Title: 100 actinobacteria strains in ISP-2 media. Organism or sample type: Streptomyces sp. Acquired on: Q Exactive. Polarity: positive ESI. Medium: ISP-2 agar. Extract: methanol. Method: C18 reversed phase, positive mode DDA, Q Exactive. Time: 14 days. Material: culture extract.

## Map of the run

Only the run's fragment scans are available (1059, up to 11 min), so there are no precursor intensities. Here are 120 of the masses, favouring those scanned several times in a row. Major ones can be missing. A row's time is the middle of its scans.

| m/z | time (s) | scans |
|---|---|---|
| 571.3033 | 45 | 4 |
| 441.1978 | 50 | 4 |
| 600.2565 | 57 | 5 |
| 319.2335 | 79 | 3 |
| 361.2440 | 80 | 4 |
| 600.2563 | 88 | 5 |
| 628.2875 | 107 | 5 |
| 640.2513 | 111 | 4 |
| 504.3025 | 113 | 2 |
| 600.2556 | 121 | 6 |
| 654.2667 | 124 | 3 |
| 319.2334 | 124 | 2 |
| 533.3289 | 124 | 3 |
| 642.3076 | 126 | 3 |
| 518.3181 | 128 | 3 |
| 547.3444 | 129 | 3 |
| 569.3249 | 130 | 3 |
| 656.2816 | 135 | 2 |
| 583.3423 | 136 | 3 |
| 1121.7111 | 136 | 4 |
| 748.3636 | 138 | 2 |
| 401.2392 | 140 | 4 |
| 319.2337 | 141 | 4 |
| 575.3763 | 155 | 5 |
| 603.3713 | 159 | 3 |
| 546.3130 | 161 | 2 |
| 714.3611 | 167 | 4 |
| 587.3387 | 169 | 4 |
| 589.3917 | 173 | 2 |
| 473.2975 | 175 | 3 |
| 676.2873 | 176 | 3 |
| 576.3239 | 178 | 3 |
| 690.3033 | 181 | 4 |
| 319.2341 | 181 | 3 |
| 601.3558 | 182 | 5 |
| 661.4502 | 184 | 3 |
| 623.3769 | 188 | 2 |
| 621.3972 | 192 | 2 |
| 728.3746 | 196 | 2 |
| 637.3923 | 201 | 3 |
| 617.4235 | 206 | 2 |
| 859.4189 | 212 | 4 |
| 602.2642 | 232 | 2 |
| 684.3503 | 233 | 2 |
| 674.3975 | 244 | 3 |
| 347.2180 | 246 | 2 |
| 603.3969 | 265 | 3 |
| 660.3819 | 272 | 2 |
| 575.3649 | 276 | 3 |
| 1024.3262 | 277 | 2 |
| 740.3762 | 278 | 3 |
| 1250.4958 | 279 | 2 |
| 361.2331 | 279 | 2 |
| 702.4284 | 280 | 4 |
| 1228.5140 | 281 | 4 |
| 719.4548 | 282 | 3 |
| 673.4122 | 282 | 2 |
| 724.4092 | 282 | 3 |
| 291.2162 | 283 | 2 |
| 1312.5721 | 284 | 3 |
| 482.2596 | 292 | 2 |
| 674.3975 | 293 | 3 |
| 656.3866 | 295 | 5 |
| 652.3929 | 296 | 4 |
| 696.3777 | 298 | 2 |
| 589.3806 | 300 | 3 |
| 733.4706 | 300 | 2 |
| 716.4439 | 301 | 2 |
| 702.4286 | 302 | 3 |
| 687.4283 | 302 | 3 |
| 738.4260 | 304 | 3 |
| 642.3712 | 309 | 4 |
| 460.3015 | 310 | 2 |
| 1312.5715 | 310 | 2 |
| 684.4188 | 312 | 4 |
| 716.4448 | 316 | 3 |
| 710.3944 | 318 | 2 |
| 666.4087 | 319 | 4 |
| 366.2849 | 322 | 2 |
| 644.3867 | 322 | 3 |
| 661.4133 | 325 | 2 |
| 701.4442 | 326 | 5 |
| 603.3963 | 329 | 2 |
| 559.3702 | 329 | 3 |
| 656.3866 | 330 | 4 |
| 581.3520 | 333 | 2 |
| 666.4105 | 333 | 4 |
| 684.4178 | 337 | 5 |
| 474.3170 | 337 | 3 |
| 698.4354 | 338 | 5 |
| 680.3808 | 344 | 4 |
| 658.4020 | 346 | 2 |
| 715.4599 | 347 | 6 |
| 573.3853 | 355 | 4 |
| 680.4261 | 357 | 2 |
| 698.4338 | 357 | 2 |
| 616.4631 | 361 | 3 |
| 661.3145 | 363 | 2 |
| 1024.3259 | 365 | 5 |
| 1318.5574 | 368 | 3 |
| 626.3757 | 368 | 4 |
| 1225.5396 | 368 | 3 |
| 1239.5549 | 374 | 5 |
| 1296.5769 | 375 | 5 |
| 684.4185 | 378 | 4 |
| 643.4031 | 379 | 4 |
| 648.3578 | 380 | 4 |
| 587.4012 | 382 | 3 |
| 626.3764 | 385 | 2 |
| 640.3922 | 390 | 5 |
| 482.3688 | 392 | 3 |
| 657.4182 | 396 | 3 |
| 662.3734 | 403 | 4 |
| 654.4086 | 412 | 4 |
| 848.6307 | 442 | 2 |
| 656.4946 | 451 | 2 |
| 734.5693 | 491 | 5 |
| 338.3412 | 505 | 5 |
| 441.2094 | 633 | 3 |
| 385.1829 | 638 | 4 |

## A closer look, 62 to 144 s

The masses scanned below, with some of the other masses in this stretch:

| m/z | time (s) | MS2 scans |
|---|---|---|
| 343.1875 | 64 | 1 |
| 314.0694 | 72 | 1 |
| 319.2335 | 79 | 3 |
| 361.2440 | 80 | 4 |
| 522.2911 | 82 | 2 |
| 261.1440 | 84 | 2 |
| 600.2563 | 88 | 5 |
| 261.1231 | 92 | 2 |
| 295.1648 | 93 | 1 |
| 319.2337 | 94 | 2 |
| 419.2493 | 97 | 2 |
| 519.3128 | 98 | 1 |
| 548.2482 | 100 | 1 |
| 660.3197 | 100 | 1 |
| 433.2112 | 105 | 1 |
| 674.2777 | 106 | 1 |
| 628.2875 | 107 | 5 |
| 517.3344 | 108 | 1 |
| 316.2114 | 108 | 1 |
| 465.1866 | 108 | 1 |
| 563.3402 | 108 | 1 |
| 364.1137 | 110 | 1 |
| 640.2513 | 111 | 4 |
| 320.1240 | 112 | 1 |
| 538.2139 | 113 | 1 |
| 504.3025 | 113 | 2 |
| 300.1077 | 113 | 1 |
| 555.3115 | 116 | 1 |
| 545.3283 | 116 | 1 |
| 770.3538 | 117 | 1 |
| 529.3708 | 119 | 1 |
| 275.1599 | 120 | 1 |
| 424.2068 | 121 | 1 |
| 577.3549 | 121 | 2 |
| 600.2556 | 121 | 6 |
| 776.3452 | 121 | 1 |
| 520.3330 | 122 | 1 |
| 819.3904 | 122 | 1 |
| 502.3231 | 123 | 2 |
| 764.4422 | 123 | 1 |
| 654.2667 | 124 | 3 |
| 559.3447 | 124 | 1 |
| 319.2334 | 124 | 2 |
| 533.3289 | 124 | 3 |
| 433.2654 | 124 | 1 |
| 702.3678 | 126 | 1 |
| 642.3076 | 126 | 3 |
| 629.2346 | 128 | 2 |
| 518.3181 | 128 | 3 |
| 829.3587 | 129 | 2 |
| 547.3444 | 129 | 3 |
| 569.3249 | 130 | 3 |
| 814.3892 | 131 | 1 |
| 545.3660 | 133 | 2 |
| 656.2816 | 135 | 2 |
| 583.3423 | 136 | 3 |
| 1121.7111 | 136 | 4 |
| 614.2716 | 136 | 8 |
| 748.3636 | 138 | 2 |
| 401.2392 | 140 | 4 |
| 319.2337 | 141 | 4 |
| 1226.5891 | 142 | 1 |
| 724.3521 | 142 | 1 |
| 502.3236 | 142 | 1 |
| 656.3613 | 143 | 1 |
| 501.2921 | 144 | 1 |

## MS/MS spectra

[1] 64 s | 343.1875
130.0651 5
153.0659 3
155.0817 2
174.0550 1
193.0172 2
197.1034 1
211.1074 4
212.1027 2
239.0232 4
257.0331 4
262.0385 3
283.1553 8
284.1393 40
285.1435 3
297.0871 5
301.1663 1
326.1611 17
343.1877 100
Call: Ion C17H23N6O2+, likely [M+H]+ of C17H22N6O2; structure open.
Annotated peaks: 343.1877 C17H23N6O2+ precursor; 326.1611 C17H20N5O2+ (NH3 lost); 284.1393 C16H18N3O2+ (CH5N3 lost); 283.1553 C16H19N4O+ (CH4N2O lost); 211.1074 C8H13N5O2+•; 155.0817 C7H11N2O2+; 153.0659 C7H9N2O2+; 130.0651 C9H8N+
Ranked candidates for C17H22N6O2 [M+H]+: NC(N)=NCCCC1NC(=O)C(Cc2c[nH]c3ccccc23)NC1=O: 0.17; other: 0.83

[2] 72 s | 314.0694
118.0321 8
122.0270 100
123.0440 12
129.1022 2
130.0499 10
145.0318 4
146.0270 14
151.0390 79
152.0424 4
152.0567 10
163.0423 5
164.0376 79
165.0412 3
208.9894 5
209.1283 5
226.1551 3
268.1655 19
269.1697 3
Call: Ion C13H16NO6S+, likely [M+H]+ of C13H15NO6S; structure open. Likely class: Carboxylic acids and derivatives.
Annotated peaks: 208.9894 C9H5O4S+; 164.0376 C5H10NO3S+; 163.0423 C6H11O3S+; 151.0390 C8H7O3+; 146.0270 C5H8NO2S+; 130.0499 C5H8NO3+; 123.0440 C7H7O2+; 122.0270 C3H8NO2S+; 118.0321 C4H8NOS+

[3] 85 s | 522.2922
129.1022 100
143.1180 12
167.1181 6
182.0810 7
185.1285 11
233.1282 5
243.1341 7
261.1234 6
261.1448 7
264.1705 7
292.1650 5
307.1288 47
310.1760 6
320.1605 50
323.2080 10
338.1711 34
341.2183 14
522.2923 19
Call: Ion C25H40N5O7+, likely [M+H]+ of C25H39N5O7; structure open.
Annotated peaks: 522.2923 C25H40N5O7+ precursor; 341.2183 C16H29N4O4+; 338.1711 C16H24N3O5+; 323.2080 C16H27N4O3+; 320.1605 C16H22N3O4+; 310.1760 C15H24N3O4+; 307.1288 C15H19N2O5+; 292.1650 C15H22N3O3+; 264.1705 C14H22N3O2+; 261.1448 C11H21N2O5+; 261.1234 C14H17N2O3+; 243.1341 C11H19N2O4+; 233.1282 C13H17N2O2+; 185.1285 C9H17N2O2+; 182.0810 C9H12NO3+; 167.1181 C9H15N2O+; 143.1180 C7H15N2O+; 129.1022 C6H13N2O+

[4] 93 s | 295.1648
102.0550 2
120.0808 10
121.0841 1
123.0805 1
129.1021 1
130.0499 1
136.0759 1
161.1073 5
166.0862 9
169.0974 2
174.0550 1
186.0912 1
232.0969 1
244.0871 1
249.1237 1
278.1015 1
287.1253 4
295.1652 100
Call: The ion is C15H23N2O4+.
Annotated peaks: 295.1652 C15H23N2O4+ precursor; 249.1237 C13H17N2O3+ (C2H6O lost); 232.0969 C13H14NO3+; 186.0912 C12H12NO+; 169.0974 C8H13N2O2+; 166.0862 C9H12NO2+; 161.1073 C10H13N2+; 136.0759 C8H10NO+; 130.0499 C5H8NO3+; 129.1021 C6H13N2O+; 123.0805 C8H11O+; 120.0808 C8H10N+; 102.0550 C4H8NO2+

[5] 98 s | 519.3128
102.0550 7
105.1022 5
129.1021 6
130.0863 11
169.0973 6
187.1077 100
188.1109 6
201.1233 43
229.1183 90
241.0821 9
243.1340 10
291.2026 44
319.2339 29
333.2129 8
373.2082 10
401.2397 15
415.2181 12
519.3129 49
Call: Ion C22H43N6O8+, likely [M+H]+ of C22H42N6O8; structure open. Likely class: Fatty Acyls.
Annotated peaks: 519.3129 C22H43N6O8+ precursor; 415.2181 C18H31N4O7+; 401.2397 C18H33N4O6+; 373.2082 C16H29N4O6+; 333.2129 C14H29N4O5+; 319.2339 C14H31N4O4+; 291.2026 C12H27N4O4+; 243.1340 C11H19N2O4+; 241.0821 C10H13N2O5+; 229.1183 C10H17N2O4+; 187.1077 C8H15N2O3+; 169.0973 C8H13N2O2+; 130.0863 C6H12NO2+; 129.1021 C6H13N2O+; 105.1022 C4H13N2O+; 102.0550 C4H8NO2+

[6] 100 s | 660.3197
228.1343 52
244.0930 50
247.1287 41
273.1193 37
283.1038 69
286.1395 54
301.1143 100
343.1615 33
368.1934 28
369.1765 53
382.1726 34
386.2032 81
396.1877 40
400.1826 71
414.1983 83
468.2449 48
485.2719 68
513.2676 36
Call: Unknown.

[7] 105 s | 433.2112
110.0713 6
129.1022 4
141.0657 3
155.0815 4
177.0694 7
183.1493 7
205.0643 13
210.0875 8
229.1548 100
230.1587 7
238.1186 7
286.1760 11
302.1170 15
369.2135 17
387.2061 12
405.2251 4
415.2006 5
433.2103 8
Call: Ion C18H33N4O6S+, likely [M+H]+ of C18H32N4O6S; structure open. Likely class: Polypeptides.
Annotated peaks: 433.2103 C18H33N4O6S+ precursor; 415.2006 C18H31N4O5S+ (H2O lost); 387.2061 C17H31N4O4S+ (CH2O2 lost); 369.2135 C17H29N4O5+ (CH4OS lost); 302.1170 C12H20N3O4S+; 286.1760 C13H24N3O4+; 238.1186 C11H16N3O3+; 229.1548 C11H21N2O3+; 210.0875 C9H12N3O3+; 183.1493 C10H19N2O+; 155.0815 C7H11N2O2+; 129.1022 C6H13N2O+; 110.0713 C5H8N3+

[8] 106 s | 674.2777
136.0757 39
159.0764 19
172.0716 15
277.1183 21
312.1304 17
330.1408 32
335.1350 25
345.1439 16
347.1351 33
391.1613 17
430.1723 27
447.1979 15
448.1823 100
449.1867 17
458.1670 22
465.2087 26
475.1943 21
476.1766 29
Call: Tentative composition C30H40N7O11+.
Annotated peaks: 476.1766 C21H26N5O8+; 345.1439 C18H21N2O5+; 172.0716 C6H10N3O3+; 159.0764 C6H11N2O3+; 136.0757 C8H10NO+

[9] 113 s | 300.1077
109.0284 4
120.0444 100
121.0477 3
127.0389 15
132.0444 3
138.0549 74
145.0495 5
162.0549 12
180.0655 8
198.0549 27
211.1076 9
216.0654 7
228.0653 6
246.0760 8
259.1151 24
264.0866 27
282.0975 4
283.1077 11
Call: Ion C13H18NO7+, likely [M+H]+ of C13H17NO7; structure open.
Annotated peaks: 264.0866 C13H14NO5+ (2 H2O lost); 246.0760 C13H12NO4+ (3 H2O lost); 228.0653 C13H10NO3+; 216.0654 C12H10NO3+; 198.0549 C12H8NO2+; 180.0655 C9H10NO3+; 162.0549 C9H8NO2+; 145.0495 C6H9O4+; 138.0549 C7H8NO2+; 127.0389 C6H7O3+; 120.0444 C7H6NO+; 109.0284 C6H5O2+
Ranked candidates for C13H17NO7 [M+H]+: O=C(O)c1ccccc1NC1OC(CO)C(O)C(O)C1O: 0.11; anthraniloyl-O-glucose, Nc1ccccc1C(=O)OC1OC(CO)C(O)C(O)C1O: 0.06; other: 0.83

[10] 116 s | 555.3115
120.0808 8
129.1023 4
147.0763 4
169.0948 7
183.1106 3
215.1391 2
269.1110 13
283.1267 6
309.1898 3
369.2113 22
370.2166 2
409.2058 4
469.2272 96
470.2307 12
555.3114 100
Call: Ion C23H44N6NaO8+, likely [M+Na]+ of C23H44N6O8; structure open. Likely class: Fatty Acyls.
Annotated peaks: 555.3114 C23H44N6NaO8+ precursor; 469.2272 C19H34N4NaO8+ (C4H10N2 lost); 369.2113 C15H30N4NaO5+; 169.0948 C6H14N2NaO2+; 120.0808 C8H10N+

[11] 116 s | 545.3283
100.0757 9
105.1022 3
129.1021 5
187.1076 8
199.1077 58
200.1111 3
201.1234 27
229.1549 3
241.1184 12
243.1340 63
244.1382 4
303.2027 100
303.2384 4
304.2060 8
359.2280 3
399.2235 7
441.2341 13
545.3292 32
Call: Ion C24H45N6O8+, likely [M+H]+ of C24H44N6O8; structure open. Likely class: Fatty Acyls.
Annotated peaks: 545.3292 C24H45N6O8+ precursor; 441.2341 C20H33N4O7+; 399.2235 C18H31N4O6+; 303.2384 C14H31N4O3+; 303.2027 C13H27N4O4+; 243.1340 C11H19N2O4+; 241.1184 C11H17N2O4+; 199.1077 C9H15N2O3+; 187.1076 C8H15N2O3+; 129.1021 C6H13N2O+; 100.0757 C5H10NO+

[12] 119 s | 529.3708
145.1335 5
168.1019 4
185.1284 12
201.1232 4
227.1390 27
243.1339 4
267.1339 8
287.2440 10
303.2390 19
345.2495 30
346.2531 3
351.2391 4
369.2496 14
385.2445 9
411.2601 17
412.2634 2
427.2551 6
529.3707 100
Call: Ion C25H49N6O6+, likely [M+H]+ of C25H48N6O6; structure open.
Annotated peaks: 529.3707 C25H49N6O6+ precursor; 427.2551 C20H35N4O6+; 411.2601 C20H35N4O5+; 385.2445 C18H33N4O5+; 369.2496 C18H33N4O4+; 351.2391 C18H31N4O3+; 345.2495 C16H33N4O4+; 303.2390 C14H31N4O3+; 287.2440 C14H31N4O2+; 267.1339 C13H19N2O4+; 243.1339 C11H19N2O4+; 227.1390 C11H19N2O3+; 185.1284 C9H17N2O2+; 168.1019 C9H14NO2+; 145.1335 C7H17N2O+
Ranked candidates for C25H48N6O6 [M+H]+: CC(=O)NCCCCCNC(=O)CCC(=O)NCCCCCNC(=O)CCC(=O)N(O)CCCCCN (in silico): 0.05; CC(=O)NCCCCCNC(=O)CCC(=O)N(O)CCCCCNC(=O)CCC(=O)NCCCCCN (in silico): 0.04; CC(=O)NCCCCCNC(=O)CCC(=O)NCCCCCNC(=O)CCC(=O)NCCCCCNO: 0.03; other: 0.88

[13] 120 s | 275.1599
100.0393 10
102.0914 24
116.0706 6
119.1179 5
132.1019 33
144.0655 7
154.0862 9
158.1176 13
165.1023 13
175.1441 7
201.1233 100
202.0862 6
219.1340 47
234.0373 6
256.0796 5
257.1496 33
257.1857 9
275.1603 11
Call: Ion C12H23N2O5+, likely [M+H]+ of C12H22N2O5; structure open.
Annotated peaks: 275.1603 C12H23N2O5+ precursor; 257.1496 C12H21N2O4+ (H2O lost); 219.1340 C9H19N2O4+ (C3H4O lost); 175.1441 C8H19N2O2+; 165.1023 C9H13N2O+; 158.1176 C8H16NO2+; 154.0862 C8H12NO2+; 144.0655 C6H10NO3+; 132.1019 C6H14NO2+; 119.1179 C5H15N2O+; 116.0706 C5H10NO2+; 102.0914 C5H12NO+; 100.0393 C4H6NO2+
Ranked candidates for C12H22N2O5 [M+H]+: CCC(=O)N(O)CCCCCNC(=O)CCC(=O)O (in silico): 0.24; other: 0.76

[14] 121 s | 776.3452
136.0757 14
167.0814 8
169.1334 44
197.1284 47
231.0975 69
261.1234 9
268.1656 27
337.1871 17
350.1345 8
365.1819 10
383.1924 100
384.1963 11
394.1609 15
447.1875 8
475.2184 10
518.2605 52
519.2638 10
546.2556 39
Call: By mass alone: 167.0814 C8H11N2O2+, 136.0757 C8H10NO+.

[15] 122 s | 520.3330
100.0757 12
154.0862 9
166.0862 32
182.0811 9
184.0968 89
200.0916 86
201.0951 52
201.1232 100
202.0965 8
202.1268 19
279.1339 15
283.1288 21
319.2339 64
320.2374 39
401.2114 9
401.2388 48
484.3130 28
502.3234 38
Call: Ion C23H46N5O8+, likely [M+H]+ of C23H45N5O8; structure open. Likely class: Fatty Acyls.
Annotated peaks: 502.3234 C23H44N5O7+ (H2O lost); 484.3130 C23H42N5O6+ (2 H2O lost); 401.2388 C18H33N4O6+; 319.2339 C14H31N4O4+; 283.1288 C13H19N2O5+; 279.1339 C14H19N2O4+; 200.0916 C9H14NO4+; 184.0968 C9H14NO3+; 182.0811 C9H12NO3+; 166.0862 C9H12NO2+; 154.0862 C8H12NO2+; 100.0757 C5H10NO+

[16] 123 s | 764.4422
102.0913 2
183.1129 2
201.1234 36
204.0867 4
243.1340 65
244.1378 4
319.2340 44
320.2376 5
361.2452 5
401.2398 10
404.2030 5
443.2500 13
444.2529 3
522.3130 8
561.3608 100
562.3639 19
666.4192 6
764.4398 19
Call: Ion C33H62N7O13+, likely [M+H]+ of C33H61N7O13; structure open.
Annotated peaks: 764.4398 C33H62N7O13+ precursor; 561.3608 C25H49N6O8+; 522.3130 C22H44N5O9+; 361.2452 C16H33N4O5+; 319.2340 C14H31N4O4+; 243.1340 C11H19N2O4+

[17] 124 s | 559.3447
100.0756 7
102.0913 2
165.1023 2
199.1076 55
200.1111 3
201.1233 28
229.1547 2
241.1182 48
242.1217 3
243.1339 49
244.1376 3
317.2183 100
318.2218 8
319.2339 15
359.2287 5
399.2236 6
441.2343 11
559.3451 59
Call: C25H46N6O8, [M+H]+: C(CCNC(=O)CCC(=O)N(O)CCCCCNC(=O)CCC(=O)NCCCCNC=O)CCN(O)C(C)=O or an isomer (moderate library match).
Annotated peaks: 559.3451 C25H47N6O8+ precursor; 441.2343 C20H33N4O7+; 399.2236 C18H31N4O6+; 359.2287 C16H31N4O5+; 319.2339 C14H31N4O4+; 317.2183 C14H29N4O4+; 243.1339 C11H19N2O4+; 241.1182 C11H17N2O4+

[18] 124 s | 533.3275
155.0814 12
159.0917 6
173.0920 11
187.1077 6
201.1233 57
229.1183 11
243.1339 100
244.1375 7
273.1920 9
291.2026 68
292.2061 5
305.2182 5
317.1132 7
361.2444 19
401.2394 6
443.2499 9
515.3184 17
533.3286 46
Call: Ion C23H45N6O8+, likely [M+H]+ of C23H44N6O8; structure open. Likely class: Fatty Acyls.
Annotated peaks: 533.3286 C23H45N6O8+ precursor; 515.3184 C23H43N6O7+ (H2O lost); 443.2499 C20H35N4O7+ (C3H10N2O lost); 401.2394 C18H33N4O6+; 361.2444 C16H33N4O5+; 305.2182 C13H29N4O4+; 291.2026 C12H27N4O4+; 273.1920 C12H25N4O3+; 243.1339 C11H19N2O4+; 229.1183 C10H17N2O4+; 187.1077 C8H15N2O3+; 173.0920 C7H13N2O3+; 159.0917 C10H11N2+; 155.0814 C7H11N2O2+
Ranked candidates for C23H44N6O8 [M+H]+: CC(=O)N(O)CCCCCNC(=O)CCC(=O)N(O)CCCCCNC(=O)CCC(=O)N(O)CCCN (in silico): 0.10; other: 0.90

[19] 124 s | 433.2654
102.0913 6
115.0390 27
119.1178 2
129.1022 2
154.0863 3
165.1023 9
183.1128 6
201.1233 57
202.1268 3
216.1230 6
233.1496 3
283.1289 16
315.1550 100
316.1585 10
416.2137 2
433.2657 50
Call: Ion C19H37N4O7+, likely [M+H]+ of C19H36N4O7; structure open. Likely class: Fatty Acyls.
Annotated peaks: 433.2657 C19H37N4O7+ precursor; 315.1550 C14H23N2O6+; 216.1230 C10H18NO4+; 183.1128 C9H15N2O2+; 165.1023 C9H13N2O+; 115.0390 C5H7O3+; 102.0913 C5H12NO+

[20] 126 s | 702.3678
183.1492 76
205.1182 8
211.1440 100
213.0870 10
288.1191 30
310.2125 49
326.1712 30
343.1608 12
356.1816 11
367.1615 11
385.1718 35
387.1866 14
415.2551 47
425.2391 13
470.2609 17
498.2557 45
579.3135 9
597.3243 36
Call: Unassigned.

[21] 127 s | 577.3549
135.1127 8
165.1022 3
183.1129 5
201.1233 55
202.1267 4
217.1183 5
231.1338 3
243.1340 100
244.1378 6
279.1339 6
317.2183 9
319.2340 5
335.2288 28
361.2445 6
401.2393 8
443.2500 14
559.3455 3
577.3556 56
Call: Tentatively CC(=O)N(O)CCCCCNC(=O)CCC(=O)N(O)CCCCCNC(=O)CCC(=O)NCCCCCN(O)O or a related isomer (C25H48N6O9, [M+H]+).
Annotated peaks: 577.3556 C25H49N6O9+ precursor; 443.2500 C20H35N4O7+; 401.2393 C18H33N4O6+; 361.2445 C16H33N4O5+; 335.2288 C14H31N4O5+; 319.2340 C14H31N4O4+; 317.2183 C14H29N4O4+; 279.1339 C14H19N2O4+; 243.1340 C11H19N2O4+; 217.1183 C9H17N2O4+; 183.1129 C9H15N2O2+; 135.1127 C5H15N2O2+
Ranked candidates for C25H48N6O9 [M+H]+: CC(=O)N(O)CCCCCNC(=O)CCC(=O)N(O)CCCCCNC(=O)CCC(=O)N(O)CCCC(O)CN (in silico): 0.07; CC(=O)N(O)CCCCCNC(=O)CCC(=O)N(O)CCCCCNC(=O)CCC(=O)NCCCCCN(O)O: 0.07; CC(=O)N(O)CCCCCNC(=O)CCC(=O)N(O)CCCCCNC(=O)C(O)CC(=O)N(O)CCCCCN (in silico): 0.03; other: 0.83

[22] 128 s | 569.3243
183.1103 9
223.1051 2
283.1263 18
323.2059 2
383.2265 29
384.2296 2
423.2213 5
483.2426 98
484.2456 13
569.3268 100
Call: Ion C24H46N6NaO8+, likely [M+Na]+ of C24H46N6O8; structure open.
Annotated peaks: 569.3268 C24H46N6NaO8+ precursor; 483.2426 C20H36N4NaO8+ (C4H10N2 lost); 283.1263 C11H20N2NaO5+; 183.1103 C7H16N2NaO2+
Ranked candidates for C24H46N6O8 [M+Na]+: CC(=O)N(O)CCCCCNC(=O)CCC(=O)N(O)CCCCCNC(=O)CCC(=O)N(O)CCCCN: 0.49; CC(=O)N(O)CCCCN=C(O)CCC(=O)N(O)CCCCCN=C(O)CCC(=O)N(O)CCCCCN: 0.06; other: 0.45

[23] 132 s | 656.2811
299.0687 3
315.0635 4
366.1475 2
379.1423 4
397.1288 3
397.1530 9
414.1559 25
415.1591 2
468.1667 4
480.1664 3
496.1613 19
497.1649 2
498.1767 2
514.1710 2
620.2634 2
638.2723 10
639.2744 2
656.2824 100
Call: Precursor loses H2O to 638.2723. Ranked ion formulas (unconfirmed): C33H42N3O11+ 0.25.

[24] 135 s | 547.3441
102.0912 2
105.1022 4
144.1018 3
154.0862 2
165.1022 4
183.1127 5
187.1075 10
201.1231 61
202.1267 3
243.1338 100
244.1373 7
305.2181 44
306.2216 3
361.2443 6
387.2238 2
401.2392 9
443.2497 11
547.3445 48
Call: Appears at about the same time as scan 22, and the two masses fit one molecule, C24H46N6O8, as [M+Na]+ there and [M+H]+ here. [M+H]+ of C24H46N6O8; best candidate, uncertain: CC(=O)N(O)CCCCCNC(=O)CCC(=O)N(O)CCCCCNC(=O)CCC(=O)N(O)CCCCN. Likely class: Fatty Acyls.
Annotated peaks: 547.3445 C24H47N6O8+ precursor; 443.2497 C20H35N4O7+; 401.2392 C18H33N4O6+; 361.2443 C16H33N4O5+; 305.2181 C13H29N4O4+; 243.1338 C11H19N2O4+; 187.1075 C8H15N2O3+; 183.1127 C9H15N2O2+; 165.1022 C9H13N2O+
Ranked candidates for C24H46N6O8 [M+H]+: CC(=O)N(O)CCCCCNC(=O)CCC(=O)N(O)CCCCCNC(=O)CCC(=O)N(O)CCCCN: 0.52; other: 0.48

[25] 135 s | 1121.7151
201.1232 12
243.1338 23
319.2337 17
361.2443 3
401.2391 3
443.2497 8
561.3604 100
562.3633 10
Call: The ion is C50H97N12O16+. Some main peaks are unassigned, so the spectrum may be mixed.

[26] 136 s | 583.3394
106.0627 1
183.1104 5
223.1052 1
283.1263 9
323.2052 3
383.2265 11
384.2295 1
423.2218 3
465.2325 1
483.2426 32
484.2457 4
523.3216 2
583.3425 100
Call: deferoxamine, CC(=O)N(O)CCCCCNC(=O)CCC(=O)N(O)CCCCCNC(=O)CCC(=O)N(O)CCCCCN or a close isomer (C25H48N6O8, [M+Na]+). Likely class: Fatty Acyls.
Annotated peaks: 583.3425 C25H48N6NaO8+ precursor; 523.3216 C23H44N6NaO6+ (C2H4O2 lost); 483.2426 C20H36N4NaO8+; 283.1263 C11H20N2NaO5+; 223.1052 C9H16N2NaO3+; 183.1104 C7H16N2NaO2+
Ranked candidates for C25H48N6O8 [M+Na]+: deferoxamine, CC(=O)N(O)CCCCCNC(=O)CCC(=O)N(O)CCCCCNC(=O)CCC(=O)N(O)CCCCCN: 0.36; CCCC(CNC(=O)CCC(=O)N(O)CCCCCN)N(O)C(=O)CCC(=O)NCCCCCN(O)C(C)=O: 0.10; CCC(=O)N(C(=O)N(O)CCCCCN)C(CC)CCN(O)C(=O)CCC(=O)NCCCCCN(O)C(C)=O: 0.09; CC(=O)ONCCCCCNC(=O)CCC(=O)N(O)CCCCCNC(=O)CCC(=O)N(O)CCCCCN: 0.08; other: 0.37

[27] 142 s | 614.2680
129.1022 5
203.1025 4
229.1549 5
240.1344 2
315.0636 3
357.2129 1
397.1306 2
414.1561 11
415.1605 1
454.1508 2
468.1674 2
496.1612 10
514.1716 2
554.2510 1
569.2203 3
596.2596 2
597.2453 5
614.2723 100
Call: Precursor loses H2O to 596.2596. Ranked ion formulas (unconfirmed): C30H35F3N7O4+ 0.73; C35H40N3O5S+ 0.14; C31H40N3O10+ 0.13. The first would be C30H34F3N7O4 as [M+H]+. Assuming C30H35F3N7O4+: fragment formulas: 597.2453 C30H32F3N6O4+, 596.2596 C30H33F3N7O3+, 554.2510 C28H31F3N7O2+, 514.1716 C25H23F3N5O4+, 454.1508 C28H19F3N3+, 397.1306 C20H18FN4O4+, 357.2129 C22H27F2N2+, 229.1549 C11H21N2O3+, 203.1025 C8H15N2O4+, 129.1022 C6H13N2O+.

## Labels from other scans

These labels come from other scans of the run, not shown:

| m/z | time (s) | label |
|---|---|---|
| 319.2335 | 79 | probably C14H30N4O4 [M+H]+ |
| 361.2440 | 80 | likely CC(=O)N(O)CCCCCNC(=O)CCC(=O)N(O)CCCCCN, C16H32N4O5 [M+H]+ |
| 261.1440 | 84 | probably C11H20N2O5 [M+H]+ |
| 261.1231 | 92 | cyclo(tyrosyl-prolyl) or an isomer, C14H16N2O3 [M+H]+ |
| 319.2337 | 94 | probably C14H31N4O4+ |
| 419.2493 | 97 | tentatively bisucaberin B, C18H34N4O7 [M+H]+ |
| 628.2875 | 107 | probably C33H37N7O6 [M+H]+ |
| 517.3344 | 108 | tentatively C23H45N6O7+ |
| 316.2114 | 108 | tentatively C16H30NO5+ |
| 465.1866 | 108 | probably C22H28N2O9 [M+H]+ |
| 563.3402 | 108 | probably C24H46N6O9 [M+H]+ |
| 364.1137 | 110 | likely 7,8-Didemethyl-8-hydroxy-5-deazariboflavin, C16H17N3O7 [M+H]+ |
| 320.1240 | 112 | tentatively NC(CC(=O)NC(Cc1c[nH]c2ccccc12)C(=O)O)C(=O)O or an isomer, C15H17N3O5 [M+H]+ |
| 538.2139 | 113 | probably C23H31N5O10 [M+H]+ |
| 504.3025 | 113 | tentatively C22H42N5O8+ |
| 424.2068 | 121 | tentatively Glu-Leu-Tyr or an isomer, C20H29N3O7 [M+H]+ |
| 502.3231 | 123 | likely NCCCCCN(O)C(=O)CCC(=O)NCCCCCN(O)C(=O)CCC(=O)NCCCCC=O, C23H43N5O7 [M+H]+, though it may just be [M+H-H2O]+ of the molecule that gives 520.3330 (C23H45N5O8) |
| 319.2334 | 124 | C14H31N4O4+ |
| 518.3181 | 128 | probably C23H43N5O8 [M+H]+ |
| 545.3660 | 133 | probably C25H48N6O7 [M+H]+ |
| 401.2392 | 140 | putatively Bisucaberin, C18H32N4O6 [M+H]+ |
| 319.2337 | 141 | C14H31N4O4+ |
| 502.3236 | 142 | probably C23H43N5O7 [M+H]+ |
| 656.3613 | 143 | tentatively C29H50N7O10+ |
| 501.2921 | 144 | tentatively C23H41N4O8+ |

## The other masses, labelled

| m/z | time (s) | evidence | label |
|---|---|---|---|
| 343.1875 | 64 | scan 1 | probably C17H22N6O2 [M+H]+ |
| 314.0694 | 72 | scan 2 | probably C13H15NO6S [M+H]+ |
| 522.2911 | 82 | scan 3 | probably C25H39N5O7 [M+H]+ |
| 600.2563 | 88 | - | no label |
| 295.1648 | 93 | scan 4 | C15H23N2O4+ |
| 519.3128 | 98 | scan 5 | probably C22H42N6O8 [M+H]+ |
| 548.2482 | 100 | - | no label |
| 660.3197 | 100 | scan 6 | no label |
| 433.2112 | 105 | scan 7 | probably C18H32N4O6S [M+H]+ |
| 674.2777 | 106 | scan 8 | tentatively C30H40N7O11+ |
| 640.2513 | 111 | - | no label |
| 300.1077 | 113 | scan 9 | probably C13H17NO7 [M+H]+ |
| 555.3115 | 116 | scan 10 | probably C23H44N6O8 [M+Na]+ |
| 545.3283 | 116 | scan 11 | probably C24H44N6O8 [M+H]+ |
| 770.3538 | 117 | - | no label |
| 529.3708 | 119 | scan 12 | probably C25H48N6O6 [M+H]+ |
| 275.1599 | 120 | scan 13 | probably C12H22N2O5 [M+H]+ |
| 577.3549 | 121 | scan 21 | tentatively CC(=O)N(O)CCCCCNC(=O)CCC(=O)N(O)CCCCCNC(=O)CCC(=O)NCCCCCN(O)O or an isomer, C25H48N6O9 [M+H]+ |
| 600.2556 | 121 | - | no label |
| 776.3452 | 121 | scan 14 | no label |
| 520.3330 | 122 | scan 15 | probably C23H45N5O8 [M+H]+ |
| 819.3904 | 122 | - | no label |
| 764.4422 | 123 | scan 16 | probably C33H61N7O13 [M+H]+ |
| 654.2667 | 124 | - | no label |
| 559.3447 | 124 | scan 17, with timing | tentatively CC(=O)N(O)CCCCCNC(=O)CCC(=O)N(O)CCCCCNC(=O)CCC(=O)NCCCCNC=O or an isomer, C25H46N6O8 [M+H]+, though it may just be [M+H-H2O]+ of the molecule that gives 577.3549 (C25H48N6O9) |
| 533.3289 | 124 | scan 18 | probably C23H44N6O8 [M+H]+ |
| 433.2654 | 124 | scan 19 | probably C19H36N4O7 [M+H]+ |
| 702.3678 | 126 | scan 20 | no label |
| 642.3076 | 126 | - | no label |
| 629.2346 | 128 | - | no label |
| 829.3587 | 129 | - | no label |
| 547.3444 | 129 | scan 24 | tentatively CC(=O)N(O)CCCCCNC(=O)CCC(=O)N(O)CCCCCNC(=O)CCC(=O)N(O)CCCCN, C24H46N6O8 [M+H]+ |
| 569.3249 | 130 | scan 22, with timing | probably [M+Na]+ of the molecule that gives 547.3444 (C24H46N6O8) |
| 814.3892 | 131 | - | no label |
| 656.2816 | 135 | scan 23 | no label |
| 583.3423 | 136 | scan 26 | deferoxamine or an isomer, C25H48N6O8 [M+Na]+ |
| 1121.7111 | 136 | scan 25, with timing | probably [2M+H]+ of the molecule that gives 583.3423 (deferoxamine or an isomer) |
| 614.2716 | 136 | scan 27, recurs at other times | no label (perhaps background, or a peak's tail) |
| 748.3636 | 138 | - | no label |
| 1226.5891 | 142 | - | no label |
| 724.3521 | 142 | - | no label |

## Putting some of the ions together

- At 129 s, 2 masses probably come from one molecule, tentatively CC(=O)N(O)CCCCCNC(=O)CCC(=O)N(O)CCCCCNC(=O)CCC(=O)N(O)CCCCN (C24H46N6O8): 547.3444 [M+H]+ and 569.3249 [M+Na]+.
- At 136 s, 2 masses probably come from one molecule, deferoxamine or an isomer (C25H48N6O8): 583.3423 [M+Na]+ and 1121.7111 [2M+H]+.